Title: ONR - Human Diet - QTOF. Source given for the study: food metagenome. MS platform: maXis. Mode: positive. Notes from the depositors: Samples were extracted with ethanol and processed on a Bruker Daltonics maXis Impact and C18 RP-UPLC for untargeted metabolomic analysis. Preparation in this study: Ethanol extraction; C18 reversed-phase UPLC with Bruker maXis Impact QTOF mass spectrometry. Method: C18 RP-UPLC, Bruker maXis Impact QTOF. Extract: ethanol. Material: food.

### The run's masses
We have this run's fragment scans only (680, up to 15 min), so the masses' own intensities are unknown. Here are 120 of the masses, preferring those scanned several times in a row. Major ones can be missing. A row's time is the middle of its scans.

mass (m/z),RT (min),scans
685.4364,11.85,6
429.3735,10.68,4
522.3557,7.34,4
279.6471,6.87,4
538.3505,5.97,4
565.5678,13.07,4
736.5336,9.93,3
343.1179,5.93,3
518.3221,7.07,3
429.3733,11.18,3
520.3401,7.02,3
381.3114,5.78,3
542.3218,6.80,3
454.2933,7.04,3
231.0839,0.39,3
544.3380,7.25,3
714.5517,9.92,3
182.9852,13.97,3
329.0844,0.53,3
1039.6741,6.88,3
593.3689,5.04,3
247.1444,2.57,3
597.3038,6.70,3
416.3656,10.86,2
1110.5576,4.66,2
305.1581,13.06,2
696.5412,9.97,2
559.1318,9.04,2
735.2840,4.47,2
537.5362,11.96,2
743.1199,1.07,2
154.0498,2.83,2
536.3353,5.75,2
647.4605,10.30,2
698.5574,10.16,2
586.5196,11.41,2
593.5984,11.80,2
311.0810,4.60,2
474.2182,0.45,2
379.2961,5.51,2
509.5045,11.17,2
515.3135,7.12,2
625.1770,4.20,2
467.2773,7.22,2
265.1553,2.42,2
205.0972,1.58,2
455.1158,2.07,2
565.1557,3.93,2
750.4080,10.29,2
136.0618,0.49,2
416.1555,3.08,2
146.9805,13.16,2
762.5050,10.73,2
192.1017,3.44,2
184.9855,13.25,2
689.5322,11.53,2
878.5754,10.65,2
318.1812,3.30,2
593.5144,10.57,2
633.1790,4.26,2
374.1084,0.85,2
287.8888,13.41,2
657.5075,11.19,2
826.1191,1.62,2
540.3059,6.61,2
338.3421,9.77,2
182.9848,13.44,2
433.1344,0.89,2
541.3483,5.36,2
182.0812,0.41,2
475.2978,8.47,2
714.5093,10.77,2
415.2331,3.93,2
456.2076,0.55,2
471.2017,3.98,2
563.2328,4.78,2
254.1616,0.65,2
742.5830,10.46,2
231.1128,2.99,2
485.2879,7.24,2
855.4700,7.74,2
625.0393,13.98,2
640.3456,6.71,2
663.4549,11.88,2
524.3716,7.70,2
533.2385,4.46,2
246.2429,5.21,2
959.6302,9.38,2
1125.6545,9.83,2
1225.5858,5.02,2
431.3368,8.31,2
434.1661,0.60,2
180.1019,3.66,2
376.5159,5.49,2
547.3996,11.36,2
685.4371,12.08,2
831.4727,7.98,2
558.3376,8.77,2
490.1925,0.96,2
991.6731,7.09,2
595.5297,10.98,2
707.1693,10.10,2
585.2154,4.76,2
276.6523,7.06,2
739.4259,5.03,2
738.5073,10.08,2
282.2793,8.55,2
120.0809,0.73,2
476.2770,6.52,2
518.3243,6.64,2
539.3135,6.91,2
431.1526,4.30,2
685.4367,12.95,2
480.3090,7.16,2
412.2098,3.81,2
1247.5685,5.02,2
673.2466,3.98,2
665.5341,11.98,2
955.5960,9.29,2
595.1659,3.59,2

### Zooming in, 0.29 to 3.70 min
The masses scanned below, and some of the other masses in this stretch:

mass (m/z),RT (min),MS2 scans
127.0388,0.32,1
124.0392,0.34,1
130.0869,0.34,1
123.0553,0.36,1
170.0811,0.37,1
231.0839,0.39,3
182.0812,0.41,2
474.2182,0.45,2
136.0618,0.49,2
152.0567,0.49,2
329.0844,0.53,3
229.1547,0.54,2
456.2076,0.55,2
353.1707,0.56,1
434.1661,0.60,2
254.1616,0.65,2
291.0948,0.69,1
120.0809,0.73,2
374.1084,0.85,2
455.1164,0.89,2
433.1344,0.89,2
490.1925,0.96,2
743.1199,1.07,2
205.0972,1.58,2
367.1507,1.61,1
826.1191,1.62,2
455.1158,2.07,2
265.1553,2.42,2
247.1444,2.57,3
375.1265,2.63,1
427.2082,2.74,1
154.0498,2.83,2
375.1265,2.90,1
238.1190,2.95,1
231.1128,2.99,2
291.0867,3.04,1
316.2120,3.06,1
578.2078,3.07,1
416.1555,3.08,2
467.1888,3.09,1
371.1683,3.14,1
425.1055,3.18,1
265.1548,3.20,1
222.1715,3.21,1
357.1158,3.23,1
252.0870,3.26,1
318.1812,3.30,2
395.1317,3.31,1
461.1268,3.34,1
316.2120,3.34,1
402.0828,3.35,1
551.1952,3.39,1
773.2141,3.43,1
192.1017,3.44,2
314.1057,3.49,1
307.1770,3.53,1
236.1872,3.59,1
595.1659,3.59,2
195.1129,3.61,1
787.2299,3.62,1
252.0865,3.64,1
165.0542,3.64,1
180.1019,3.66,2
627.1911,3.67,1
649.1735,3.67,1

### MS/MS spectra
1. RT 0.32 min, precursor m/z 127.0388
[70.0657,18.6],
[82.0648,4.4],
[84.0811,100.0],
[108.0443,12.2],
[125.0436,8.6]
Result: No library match. No confident formula.

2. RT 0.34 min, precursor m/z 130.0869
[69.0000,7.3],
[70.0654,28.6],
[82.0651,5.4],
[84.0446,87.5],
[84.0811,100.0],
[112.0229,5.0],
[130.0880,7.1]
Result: [M+H]+ of C6H11NO2; best candidate, uncertain: Pipecolic acid, O=C(O)C1CCCCN1. Likely class: Carboxylic acids and derivatives.
Peak formulas, by exact mass:
  70.0654 C4H8N+ (loss of C2H4O2)
  82.0651 C5H8N+ (loss of CH4O2)
  84.0446 C4H6NO+ (loss of C2H6O)
  84.0811 C5H10N+ (loss of CH2O2)
Ranked candidates for C6H11NO2 [M+H]+:
  Pipecolic acid, O=C(O)C1CCCCN1, p=69%
  not listed, p=31%

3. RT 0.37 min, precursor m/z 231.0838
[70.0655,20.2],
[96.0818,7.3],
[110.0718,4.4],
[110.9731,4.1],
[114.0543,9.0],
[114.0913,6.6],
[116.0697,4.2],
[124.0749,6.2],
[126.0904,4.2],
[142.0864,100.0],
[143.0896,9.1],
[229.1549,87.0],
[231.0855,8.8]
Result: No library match. No confident formula. Low-mass fragments fit 70.0655 C4H8N+.

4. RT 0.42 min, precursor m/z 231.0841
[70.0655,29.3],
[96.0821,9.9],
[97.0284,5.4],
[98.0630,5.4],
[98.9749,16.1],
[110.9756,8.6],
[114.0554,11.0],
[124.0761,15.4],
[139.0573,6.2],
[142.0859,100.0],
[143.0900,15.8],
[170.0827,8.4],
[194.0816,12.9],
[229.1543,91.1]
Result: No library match. No confident formula. Low-mass fragments fit 124.0761 C7H10NO+, 114.0554 C5H8NO2+, 70.0655 C4H8N+.

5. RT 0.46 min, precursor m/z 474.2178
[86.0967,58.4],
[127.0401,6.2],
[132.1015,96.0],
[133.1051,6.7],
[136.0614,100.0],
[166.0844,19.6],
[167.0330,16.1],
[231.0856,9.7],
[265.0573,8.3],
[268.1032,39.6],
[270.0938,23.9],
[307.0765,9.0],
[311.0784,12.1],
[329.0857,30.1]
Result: Tentative composition C18H36NO13+. Another ion of the same compound would help confirm this.
Peak formulas, by exact mass:
  86.0967 C5H12N+
  127.0401 C6H7O3+
  132.1015 C6H14NO2+
  136.0614 C4H10NO4+
  231.0856 C10H15O6+
  268.1032 C9H18NO8+

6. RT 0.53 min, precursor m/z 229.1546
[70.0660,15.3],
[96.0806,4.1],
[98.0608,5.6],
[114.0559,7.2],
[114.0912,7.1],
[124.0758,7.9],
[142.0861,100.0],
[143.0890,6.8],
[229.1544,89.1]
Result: [M]+ of C11H21N2O3; best candidate, uncertain: Tmap, CC(C(=O)N1CCCC1C(=O)[O-])[N+](C)(C)C.
Peak formulas, by exact mass:
  70.0660 C4H8N+ (loss of C7H13NO3)
  96.0806 C6H10N+ (loss of C5H11NO3)
  98.0608 C5H8NO+ (loss of C6H13NO2)
  114.0559 C5H8NO2+ (loss of C6H13NO)
  114.0912 C6H12NO+ (loss of C5H9NO2)
  124.0758 C7H10NO+ (loss of C4H11NO2)
  142.0861 C7H12NO2+ (loss of C4H9NO)
  229.1544 C11H21N2O3+ (precursor)
Ranked candidates:
  Tmap, CC(C(=O)N1CCCC1C(=O)[O-])[N+](C)(C)C as [M]+, p=68%
  C[N+](C)(C)CCC(=O)N1CCCC1C(=O)O as [M]+ (in silico), p=3%
  not listed, p=29%

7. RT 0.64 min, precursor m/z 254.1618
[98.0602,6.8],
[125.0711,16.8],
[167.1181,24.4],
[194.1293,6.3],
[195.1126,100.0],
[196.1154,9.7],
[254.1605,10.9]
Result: [M+H]+ of C11H19N5O2; a weak lead is Verpacamide A, NC(N)=NCCCC1NC(=O)C2CCCN2C1=O or something close to it. Likely class: Carboxylic acids and derivatives.
Peak formulas, by exact mass:
  98.0602 C5H8NO+ (loss of C6H12N4O)
  125.0711 C6H9N2O+ (loss of C5H11N3O)
  167.1181 C9H15N2O+ (loss of C2H5N3O)
  194.1293 C10H16N3O+ (loss of CH4N2O)
  195.1126 C10H15N2O2+ (loss of CH5N3)
  254.1605 C11H20N5O2+ (precursor)

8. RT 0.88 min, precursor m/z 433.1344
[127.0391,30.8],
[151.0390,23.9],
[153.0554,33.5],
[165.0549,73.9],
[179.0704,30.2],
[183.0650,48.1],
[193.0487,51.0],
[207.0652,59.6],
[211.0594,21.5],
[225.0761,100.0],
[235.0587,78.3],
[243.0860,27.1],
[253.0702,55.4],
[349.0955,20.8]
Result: Tentative composition C18H25O12+.
Peak formulas, by exact mass:
  127.0391 C6H7O3+
  151.0390 C8H7O3+
  153.0554 C8H9O3+
  165.0549 C9H9O3+
  179.0704 C10H11O3+
  183.0650 C9H11O4+
  207.0652 C11H11O4+
  211.0594 C10H11O5+
  225.0761 C11H13O5+
  243.0860 C11H15O6+ (loss of C7H10O6)
  253.0702 C12H13O6+ (loss of C6H12O6)

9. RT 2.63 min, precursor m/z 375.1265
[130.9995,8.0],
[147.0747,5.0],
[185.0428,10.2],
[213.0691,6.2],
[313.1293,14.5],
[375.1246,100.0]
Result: Ion formula C14H24NaO10+; adduct and structure open. A better scan would help confirm this.

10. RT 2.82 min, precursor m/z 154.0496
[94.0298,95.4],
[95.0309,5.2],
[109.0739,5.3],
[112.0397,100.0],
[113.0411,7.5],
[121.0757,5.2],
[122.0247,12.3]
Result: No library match. No confident formula. Neutral losses: C2H2O to 112.0397. Low-mass fragments fit 112.0397 C5H6NO2+.

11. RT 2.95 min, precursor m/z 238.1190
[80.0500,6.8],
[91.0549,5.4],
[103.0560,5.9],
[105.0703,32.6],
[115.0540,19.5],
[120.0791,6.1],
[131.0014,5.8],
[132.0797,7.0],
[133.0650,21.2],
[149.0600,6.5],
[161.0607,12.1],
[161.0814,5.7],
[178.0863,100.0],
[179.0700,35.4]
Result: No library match. Formula candidates: C11H16N3O3+ 0.58. If right, neutral C11H15N3O3, [M+H]+. If C11H16N3O3+: fragment formulas: 179.0700 C10H11O3+, 178.0863 C10H12NO2+, 161.0607 C10H9O2+, 149.0600 C9H9O2+, 133.0650 C9H9O+, 115.0540 C9H7+, 105.0703 C8H9+, 91.0549 C7H7+, 80.0500 C5H6N+.

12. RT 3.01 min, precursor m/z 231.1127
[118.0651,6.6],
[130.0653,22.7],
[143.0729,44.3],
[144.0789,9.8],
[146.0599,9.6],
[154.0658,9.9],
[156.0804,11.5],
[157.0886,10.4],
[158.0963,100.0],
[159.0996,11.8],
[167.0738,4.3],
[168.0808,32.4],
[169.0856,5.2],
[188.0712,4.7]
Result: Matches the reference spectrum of Tetrahydroharman-3-carboxylic acid. Formula C13H14N2O2, ion [M+H]+, structure CC1NC(C(=O)O)Cc2c1[nH]c1ccccc21. Belongs to Harmala alkaloids.
Peak formulas, by exact mass:
  118.0651 C8H8N+ (loss of C5H7NO2)
  130.0653 C9H8N+ indolylmethyl (quinolinium)
  143.0729 C10H9N+•
  146.0599 C9H8NO+ (loss of C4H7NO)
  154.0658 C11H8N+ (loss of C2H7NO2)
  156.0804 C11H10N+ (loss of C2H5NO2)
  157.0886 C11H11N+•
  158.0963 C11H12N+ (loss of C2H3NO2)
  168.0808 C12H10N+ (loss of CH5NO2)
  188.0712 C11H10NO2+ (loss of C2H5N)

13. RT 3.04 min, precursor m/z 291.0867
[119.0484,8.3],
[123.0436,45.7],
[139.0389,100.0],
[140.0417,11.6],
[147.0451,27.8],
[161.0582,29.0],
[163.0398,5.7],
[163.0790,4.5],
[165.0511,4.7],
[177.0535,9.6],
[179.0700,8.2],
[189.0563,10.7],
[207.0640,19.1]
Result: epicatechin, C15H14O6, [M+H]+, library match (level 2). SMILES Oc1cc(O)c2c(c1)OC(c1ccc(O)c(O)c1)C(O)C2 Could also be 3`,4,4`,5,7-Pentahydroxyflavan (Oc1cc(O)c2c(c1)OC(c1ccc(O)c(O)c1)CC2O). Class: Phenylpropanoids and polyketides / Flavonoids.
Peak formulas, by exact mass:
  119.0484 C8H7O+ (loss of C7H8O5)
  123.0436 C7H7O2+ (loss of C8H8O4)
  139.0389 C7H7O3+ (loss of C8H8O3)
  147.0451 C9H7O2+ (loss of C6H8O4)
  163.0398 C9H7O3+ (loss of C6H8O3)
  179.0700 C10H11O3+ (loss of C5H4O3)

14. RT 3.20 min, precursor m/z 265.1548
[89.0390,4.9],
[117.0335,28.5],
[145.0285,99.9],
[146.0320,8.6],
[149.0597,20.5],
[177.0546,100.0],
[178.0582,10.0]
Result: Neutral formula C14H20N2O3 ([M+H]+); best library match Feruloylputrescine, SMILES COc1cc(C=CC(=O)NCCCCN)ccc1O. Compound class: Phenylpropanoids and polyketides > Cinnamic acids and derivatives.
Peak formulas, by exact mass:
  89.0390 C7H5+ (loss of C7H16N2O3)
  117.0335 C8H5O+ (loss of C6H16N2O2)
  145.0285 C9H5O2+
  149.0597 C9H9O2+ (*C=Cc1ccc(O)c(OC)c1)
  177.0546 C10H9O3+ feruloyl acylium

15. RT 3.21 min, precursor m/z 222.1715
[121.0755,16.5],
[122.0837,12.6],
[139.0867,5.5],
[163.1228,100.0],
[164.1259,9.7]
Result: C11H20N5+; most likely C11H19N5 as [M+H]+. No structure assigned. Likely class: Diazines.
Peak formulas, by exact mass:
  121.0755 C7H9N2+ (loss of C4H11N3)
  122.0837 C7H10N2+•
  163.1228 C10H15N2+ (loss of CH5N3)

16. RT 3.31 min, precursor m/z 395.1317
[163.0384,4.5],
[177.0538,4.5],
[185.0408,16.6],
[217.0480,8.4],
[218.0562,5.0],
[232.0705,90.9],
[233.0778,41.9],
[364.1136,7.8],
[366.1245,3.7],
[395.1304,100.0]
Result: [M+Na]+, C17H24O9, COc1cc(C=CCO)cc(OC)c1OC1OC(CO)C(O)C(O)C1O, Syringin [level 2] A positional isomer or stereoisomer could give the same spectrum. Compound class: Organic oxygen compounds > Organooxygen compounds.
Peak formulas, by exact mass:
  217.0480 C10H10NaO4+ (loss of C7H14O5)
  232.0705 C11H13NaO4+•
  233.0778 C11H14NaO4+ (loss of C6H10O5)
  395.1304 C17H24NaO9+ (precursor)

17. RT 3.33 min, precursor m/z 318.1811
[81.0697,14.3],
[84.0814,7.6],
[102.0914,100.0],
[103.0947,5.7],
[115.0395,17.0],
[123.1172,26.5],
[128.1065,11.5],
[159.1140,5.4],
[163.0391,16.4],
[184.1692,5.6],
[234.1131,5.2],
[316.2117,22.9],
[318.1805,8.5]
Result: Tentative composition C17H24N3O3+. Another ion of the same compound would help confirm this.
Peak formulas, by exact mass:
  81.0697 C6H9+
  84.0814 C5H10N+
  102.0914 C5H12NO+
  115.0395 C5H7O3+
  123.1172 C9H15+ (loss of C8H9N3O3)
  128.1065 C7H14NO+ (loss of C10H10N2O2)
  163.0391 C9H7O3+ (loss of C8H17N3)
  234.1131 C13H16NO3+ (loss of C4H8N2)
  318.1805 C17H24N3O3+ (precursor)

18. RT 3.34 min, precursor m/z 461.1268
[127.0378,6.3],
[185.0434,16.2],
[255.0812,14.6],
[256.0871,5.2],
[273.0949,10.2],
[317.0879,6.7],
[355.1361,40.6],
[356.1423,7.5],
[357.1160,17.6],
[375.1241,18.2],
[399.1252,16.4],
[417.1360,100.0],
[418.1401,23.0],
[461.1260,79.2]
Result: C17H26NaO13+; most likely C17H26O13 as [M+Na]+. No structure assigned.
Peak formulas, by exact mass:
  273.0949 C10H18NaO7+ (loss of C7H8O6)
  317.0879 C13H17O9+ (loss of C4H9NaO4)
  355.1361 C15H24NaO8+ (loss of C2H2O5)
  357.1160 C14H22NaO9+ (loss of C3H4O4)
  399.1252 C16H24NaO10+ (loss of CH2O3)
  417.1360 C16H26NaO11+ (loss of CO2)
  461.1260 C17H26NaO13+ (precursor)

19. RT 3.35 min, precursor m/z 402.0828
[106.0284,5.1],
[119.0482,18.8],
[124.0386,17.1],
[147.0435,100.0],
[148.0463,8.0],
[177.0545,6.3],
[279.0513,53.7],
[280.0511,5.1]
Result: C19H16NO9+; most likely C19H15NO9 as [M+H]+. No structure assigned. Likely class: Carboxylic acids and derivatives.
Peak formulas, by exact mass:
  106.0284 C6H4NO+
  124.0386 C6H6NO2+
  147.0435 C9H7O2+
  177.0545 C10H9O3+
  279.0513 C13H11O7+ (loss of C6H5NO2)
Ranked candidates for C19H15NO9 [M+H]+:
  O=C(C=Cc1ccc(O)cc1)OC(C(=O)O)C(OC(=O)c1cccnc1)C(=O)O (in silico), p=21%
  not listed, p=79%

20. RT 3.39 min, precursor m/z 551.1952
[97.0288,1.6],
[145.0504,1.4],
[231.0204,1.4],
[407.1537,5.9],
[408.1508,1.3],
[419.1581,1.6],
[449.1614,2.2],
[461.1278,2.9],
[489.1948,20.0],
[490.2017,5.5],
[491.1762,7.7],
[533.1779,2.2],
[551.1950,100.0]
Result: C21H36NaO15+; most likely C21H36O15 as [M+Na]+. No structure assigned.
Peak formulas, by exact mass:
  97.0288 C5H5O2+
  145.0504 C6H9O4+
  489.1948 C20H34NaO12+ (loss of CH2O3)
  491.1762 C21H31O13+
  551.1950 C21H36NaO15+ (precursor)

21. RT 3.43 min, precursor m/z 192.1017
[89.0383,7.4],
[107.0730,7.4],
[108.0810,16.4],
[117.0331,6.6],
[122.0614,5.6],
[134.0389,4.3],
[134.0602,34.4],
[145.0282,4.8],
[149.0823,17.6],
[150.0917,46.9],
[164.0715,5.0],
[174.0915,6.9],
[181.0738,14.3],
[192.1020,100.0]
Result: Ion formula C11H14NO2+; adduct and structure open. Likely class: Pyridines and derivatives.
Peak formulas, by exact mass:
  89.0383 C7H5+ (loss of C4H9NO2)
  107.0730 C7H9N+•
  108.0810 C7H10N+ (loss of C4H4O2)
  117.0331 C8H5O+ (loss of C3H9NO)
  134.0602 C8H8NO+ (loss of C3H6O)
  150.0917 C9H12NO+ (loss of C2H2O)
  164.0715 C9H10NO2+ (loss of C2H4)
  174.0915 C11H12NO+ (loss of H2O)
  192.1020 C11H14NO2+ (precursor)

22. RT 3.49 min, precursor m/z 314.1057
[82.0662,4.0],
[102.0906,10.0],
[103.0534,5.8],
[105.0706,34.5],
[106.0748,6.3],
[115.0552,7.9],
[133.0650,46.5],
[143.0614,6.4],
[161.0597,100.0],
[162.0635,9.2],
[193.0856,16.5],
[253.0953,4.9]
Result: Ion formula C14H20NO5S+; adduct and structure open.
Peak formulas, by exact mass:
  82.0662 C5H8N+
  102.0906 C5H12NO+
  103.0534 C8H7+
  105.0706 C8H9+
  115.0552 C9H7+ (loss of C5H13NO5S)
  133.0650 C9H9O+ (loss of C5H11NO4S)
  161.0597 C10H9O2+ (loss of C4H11NO3S)
  193.0856 C11H13O3+ (loss of C3H7NO2S)

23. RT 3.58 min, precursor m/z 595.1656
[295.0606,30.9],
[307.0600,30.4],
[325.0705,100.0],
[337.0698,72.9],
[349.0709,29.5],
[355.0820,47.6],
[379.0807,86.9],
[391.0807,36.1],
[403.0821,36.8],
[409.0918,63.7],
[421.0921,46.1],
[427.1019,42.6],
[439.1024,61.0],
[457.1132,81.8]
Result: [M+H]+ of Vicenin 2 (C27H30O15); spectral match. C1(O)C(O)C(CO)OC(c2c(O)c(C3OC(CO)C(O)C(O)C3O)c(O)c3c(=O)cc(-c4ccc(O)cc4)oc23)C1O Ambiguous: 5,7-dihydroxy-3-(4-hydroxyphenyl)-6,8-bis[3,4,5-trihydroxy-6-(hydroxymethyl)oxan-2-yl]chromen-4-one (O=c1c(-c2ccc(O)cc2)coc2c(C3OC(CO)C(O)C(O)C3O)c(O)c(C3OC(CO)C(O)C(O)C3O)c(O)c12) fits too. Compound class: Flavonoids.
Peak formulas, by exact mass:
  295.0606 C17H11O5+
  307.0600 C18H11O5+
  325.0705 C18H13O6+
  337.0698 C19H13O6+
  355.0820 C19H15O7+
  427.1019 C22H19O9+ (loss of C5H12O6)
  457.1132 C23H21O10+ (loss of C4H10O5)

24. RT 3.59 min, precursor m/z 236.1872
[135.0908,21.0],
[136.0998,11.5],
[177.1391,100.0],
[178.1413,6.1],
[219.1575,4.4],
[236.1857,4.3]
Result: Tentative composition C12H22N5+. This spectrum alone may not be enough to confirm it.
Peak formulas, by exact mass:
  135.0908 C8H11N2+ (loss of C4H11N3)
  136.0998 C8H12N2+•
  177.1391 C11H17N2+ (loss of CH5N3)
  236.1857 C12H22N5+ (precursor)

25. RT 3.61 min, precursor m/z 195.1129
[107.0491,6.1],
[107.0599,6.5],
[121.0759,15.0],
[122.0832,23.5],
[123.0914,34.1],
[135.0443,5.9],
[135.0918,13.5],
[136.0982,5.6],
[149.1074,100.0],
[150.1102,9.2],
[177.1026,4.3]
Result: C10H15N2O2+; most likely C10H14N2O2 as [M+H]+. No structure assigned. Likely class: Diazines.
Peak formulas, by exact mass:
  107.0491 C7H7O+ (loss of C3H8N2O)
  107.0599 C6H7N2+ (loss of C4H8O2)
  121.0759 C7H9N2+ (loss of C3H6O2)
  122.0832 C7H10N2+•
  123.0914 C7H11N2+ (loss of C3H4O2)
  135.0443 C8H7O2+ (loss of C2H8N2)
  135.0918 C8H11N2+ (loss of C2H4O2)
  149.1074 C9H13N2+ (loss of CH2O2)
  177.1026 C10H13N2O+ (loss of H2O)
Ranked candidates for C10H14N2O2 [M+H]+:
  4-(5,6-dimethylpyrazin-2-yl)butanoic acid, Cc1ncc(CCCC(=O)O)nc1C, p=10%
  Cc1cnc(C)c(CCCC(=O)O)n1 (in silico), p=7%
  Cc1cnc(CCCC(=O)O)c(C)n1 (in silico), p=4%
  not listed, p=79%

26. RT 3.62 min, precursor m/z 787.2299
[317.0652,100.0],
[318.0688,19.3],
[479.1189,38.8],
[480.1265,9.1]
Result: Ion formula C34H43O21+; adduct and structure open. Likely class: Flavonoids.
Peak formulas, by exact mass:
  317.0652 C16H13O7+
  479.1189 C22H23O12+
Ranked candidates:
  COc1cc(-c2oc3cc(OC4OC(COC5OC(C)C(O)C(O)C5O)C(O)C(O)C4O)cc(O)c3c(=O)c2OC2OC(CO)C(O)C(O)C2O)ccc1O as [M+H]+, p=12%
  COc1cc(-c2oc3cc(OC4OC(CO)C(O)C(O)C4O)cc(O)c3c(=O)c2OC2OC(COC3OC(C)C(O)C(O)C3O)C(O)C(O)C2O)ccc1O as [M+H]+, p=8%
  COc1ccc(-c2oc3cc(OC4OC(CO)C(O)C(O)C4O)cc(O)c3c(=O)c2OC2OC(COC3OC(C)C(O)C(O)C3O)C(O)C(O)C2O)cc1O as [M+H]+, p=7%
  COc1cc(-c2[o+]c3cc(O)cc(OC4OC(CO)C(O)C(O)C4O)c3cc2OC2OC(COC3OC(C)C(O)C(O)C3O)C(O)C(O)C2O)cc(O)c1O as [M]+, p=7%
  not listed, p=66%

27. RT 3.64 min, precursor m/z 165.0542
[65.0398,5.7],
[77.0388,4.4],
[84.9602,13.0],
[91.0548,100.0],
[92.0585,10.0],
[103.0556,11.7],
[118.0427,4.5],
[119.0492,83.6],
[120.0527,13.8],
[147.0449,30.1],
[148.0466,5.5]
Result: Ion formula C9H9O3+; adduct and structure open. Likely class: Cinnamic acids and derivatives.
Peak formulas, by exact mass:
  77.0388 C6H5+ (loss of C3H4O3)
  91.0548 C7H7+ (loss of C2H2O3)
  119.0492 C8H7O+ (loss of CH2O2)
  147.0449 C9H7O2+ (loss of H2O)

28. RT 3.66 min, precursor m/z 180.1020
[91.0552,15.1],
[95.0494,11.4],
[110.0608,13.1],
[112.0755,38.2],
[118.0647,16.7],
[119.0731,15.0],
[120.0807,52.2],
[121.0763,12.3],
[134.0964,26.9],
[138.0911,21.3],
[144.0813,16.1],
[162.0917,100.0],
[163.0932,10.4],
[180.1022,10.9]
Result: C10H14NO2+; most likely C10H13NO2 as [M+H]+. No structure assigned.
Peak formulas, by exact mass:
  91.0552 C7H7+ (loss of C3H7NO2)
  95.0494 C6H7O+ (loss of C4H7NO)
  110.0608 C6H8NO+ (loss of C4H6O)
  112.0755 C6H10NO+ (loss of C4H4O)
  118.0647 C8H8N+ (loss of C2H6O2)
  119.0731 C8H9N+•
  120.0807 C8H10N+ (loss of C2H4O2)
  134.0964 C9H12N+ (loss of CH2O2)
  138.0911 C8H12NO+ (loss of C2H2O)
  144.0813 C10H10N+ (loss of 2 H2O)
  162.0917 C10H12NO+ (loss of H2O)
  180.1022 C10H14NO2+ (precursor)

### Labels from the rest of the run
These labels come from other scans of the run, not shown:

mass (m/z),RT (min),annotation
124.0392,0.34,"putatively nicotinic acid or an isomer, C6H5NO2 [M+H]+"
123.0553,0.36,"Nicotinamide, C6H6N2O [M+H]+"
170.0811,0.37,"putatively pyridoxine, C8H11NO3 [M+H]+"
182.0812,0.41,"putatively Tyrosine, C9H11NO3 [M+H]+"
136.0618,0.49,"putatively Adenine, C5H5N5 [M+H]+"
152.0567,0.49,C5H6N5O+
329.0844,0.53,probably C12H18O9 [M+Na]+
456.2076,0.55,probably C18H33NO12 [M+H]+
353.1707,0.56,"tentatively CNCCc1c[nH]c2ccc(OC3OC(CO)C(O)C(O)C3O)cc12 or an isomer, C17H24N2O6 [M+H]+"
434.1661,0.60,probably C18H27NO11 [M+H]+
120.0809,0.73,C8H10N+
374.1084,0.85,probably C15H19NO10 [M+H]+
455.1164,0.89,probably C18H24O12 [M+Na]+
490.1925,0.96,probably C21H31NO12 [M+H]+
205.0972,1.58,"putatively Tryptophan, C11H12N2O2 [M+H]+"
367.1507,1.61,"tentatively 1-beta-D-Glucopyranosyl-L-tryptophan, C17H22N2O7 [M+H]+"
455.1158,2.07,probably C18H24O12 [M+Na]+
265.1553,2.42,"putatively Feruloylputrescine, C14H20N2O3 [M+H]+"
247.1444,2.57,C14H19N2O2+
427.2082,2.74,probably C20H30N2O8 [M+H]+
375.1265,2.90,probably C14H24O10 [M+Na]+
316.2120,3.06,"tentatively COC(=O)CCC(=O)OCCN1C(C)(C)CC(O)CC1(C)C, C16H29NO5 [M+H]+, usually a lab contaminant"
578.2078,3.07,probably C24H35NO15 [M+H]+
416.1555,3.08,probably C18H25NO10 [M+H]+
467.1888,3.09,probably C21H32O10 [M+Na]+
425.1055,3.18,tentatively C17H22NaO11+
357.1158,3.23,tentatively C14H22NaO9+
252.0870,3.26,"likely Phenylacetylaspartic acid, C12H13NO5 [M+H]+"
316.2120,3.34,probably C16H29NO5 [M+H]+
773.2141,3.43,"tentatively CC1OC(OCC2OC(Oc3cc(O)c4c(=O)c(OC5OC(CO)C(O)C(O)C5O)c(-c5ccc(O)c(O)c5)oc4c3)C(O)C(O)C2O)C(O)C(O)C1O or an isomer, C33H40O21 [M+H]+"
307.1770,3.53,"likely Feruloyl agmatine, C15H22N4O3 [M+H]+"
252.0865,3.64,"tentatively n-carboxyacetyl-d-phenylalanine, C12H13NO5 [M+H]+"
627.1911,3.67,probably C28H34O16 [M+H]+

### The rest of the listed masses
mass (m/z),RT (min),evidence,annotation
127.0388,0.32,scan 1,unlabelled
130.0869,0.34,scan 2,"tentatively Pipecolic acid, C6H11NO2 [M+H]+"
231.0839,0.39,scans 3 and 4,unlabelled
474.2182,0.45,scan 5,tentatively C18H36NO13+
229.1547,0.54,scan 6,"tentatively Tmap, C11H21N2O3 [M]+"
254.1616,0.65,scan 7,"tentatively Verpacamide A or an isomer, C11H19N5O2 [M+H]+"
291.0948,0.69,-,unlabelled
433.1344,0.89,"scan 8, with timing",probably [M+H]+ of the molecule that gives 455.1164 (C18H24O12)
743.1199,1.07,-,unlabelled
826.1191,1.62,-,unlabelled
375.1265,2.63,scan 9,probably C14H24NaO10+
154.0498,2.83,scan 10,unlabelled
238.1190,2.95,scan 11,unlabelled
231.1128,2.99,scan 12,"putatively Tetrahydroharman-3-carboxylic acid, C13H14N2O2 [M+H]+"
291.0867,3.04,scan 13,"putatively epicatechin or an isomer, C15H14O6 [M+H]+"
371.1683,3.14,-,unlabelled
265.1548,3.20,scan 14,"putatively Feruloylputrescine, C14H20N2O3 [M+H]+"
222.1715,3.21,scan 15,probably C11H19N5 [M+H]+
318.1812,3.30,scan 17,tentatively C17H24N3O3+
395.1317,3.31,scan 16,"putatively Syringin or an isomer, C17H24O9 [M+Na]+"
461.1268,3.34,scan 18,probably C17H26O13 [M+Na]+
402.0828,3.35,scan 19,probably C19H15NO9 [M+H]+
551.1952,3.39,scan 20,probably C21H36O15 [M+Na]+
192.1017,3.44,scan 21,C11H14NO2+
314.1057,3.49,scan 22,C14H20NO5S+
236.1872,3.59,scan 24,tentatively C12H22N5+
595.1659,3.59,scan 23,"putatively Vicenin 2 or an isomer, C27H30O15 [M+H]+"
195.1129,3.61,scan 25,probably C10H14N2O2 [M+H]+
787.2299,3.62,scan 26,C34H43O21+
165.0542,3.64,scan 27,C9H9O3+
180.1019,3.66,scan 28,probably C10H13NO2 [M+H]+
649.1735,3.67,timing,probably [M+Na]+ of the molecule that gives 627.1911 (C28H34O16)

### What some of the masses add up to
- At 0.89 min, 2 masses probably come from one molecule, C18H24O12: 455.1164 [M+Na]+ and 433.1344 [M+H]+.
- At 3.67 min, 2 masses probably come from one molecule, C28H34O16: 627.1911 [M+H]+ and 649.1735 [M+Na]+.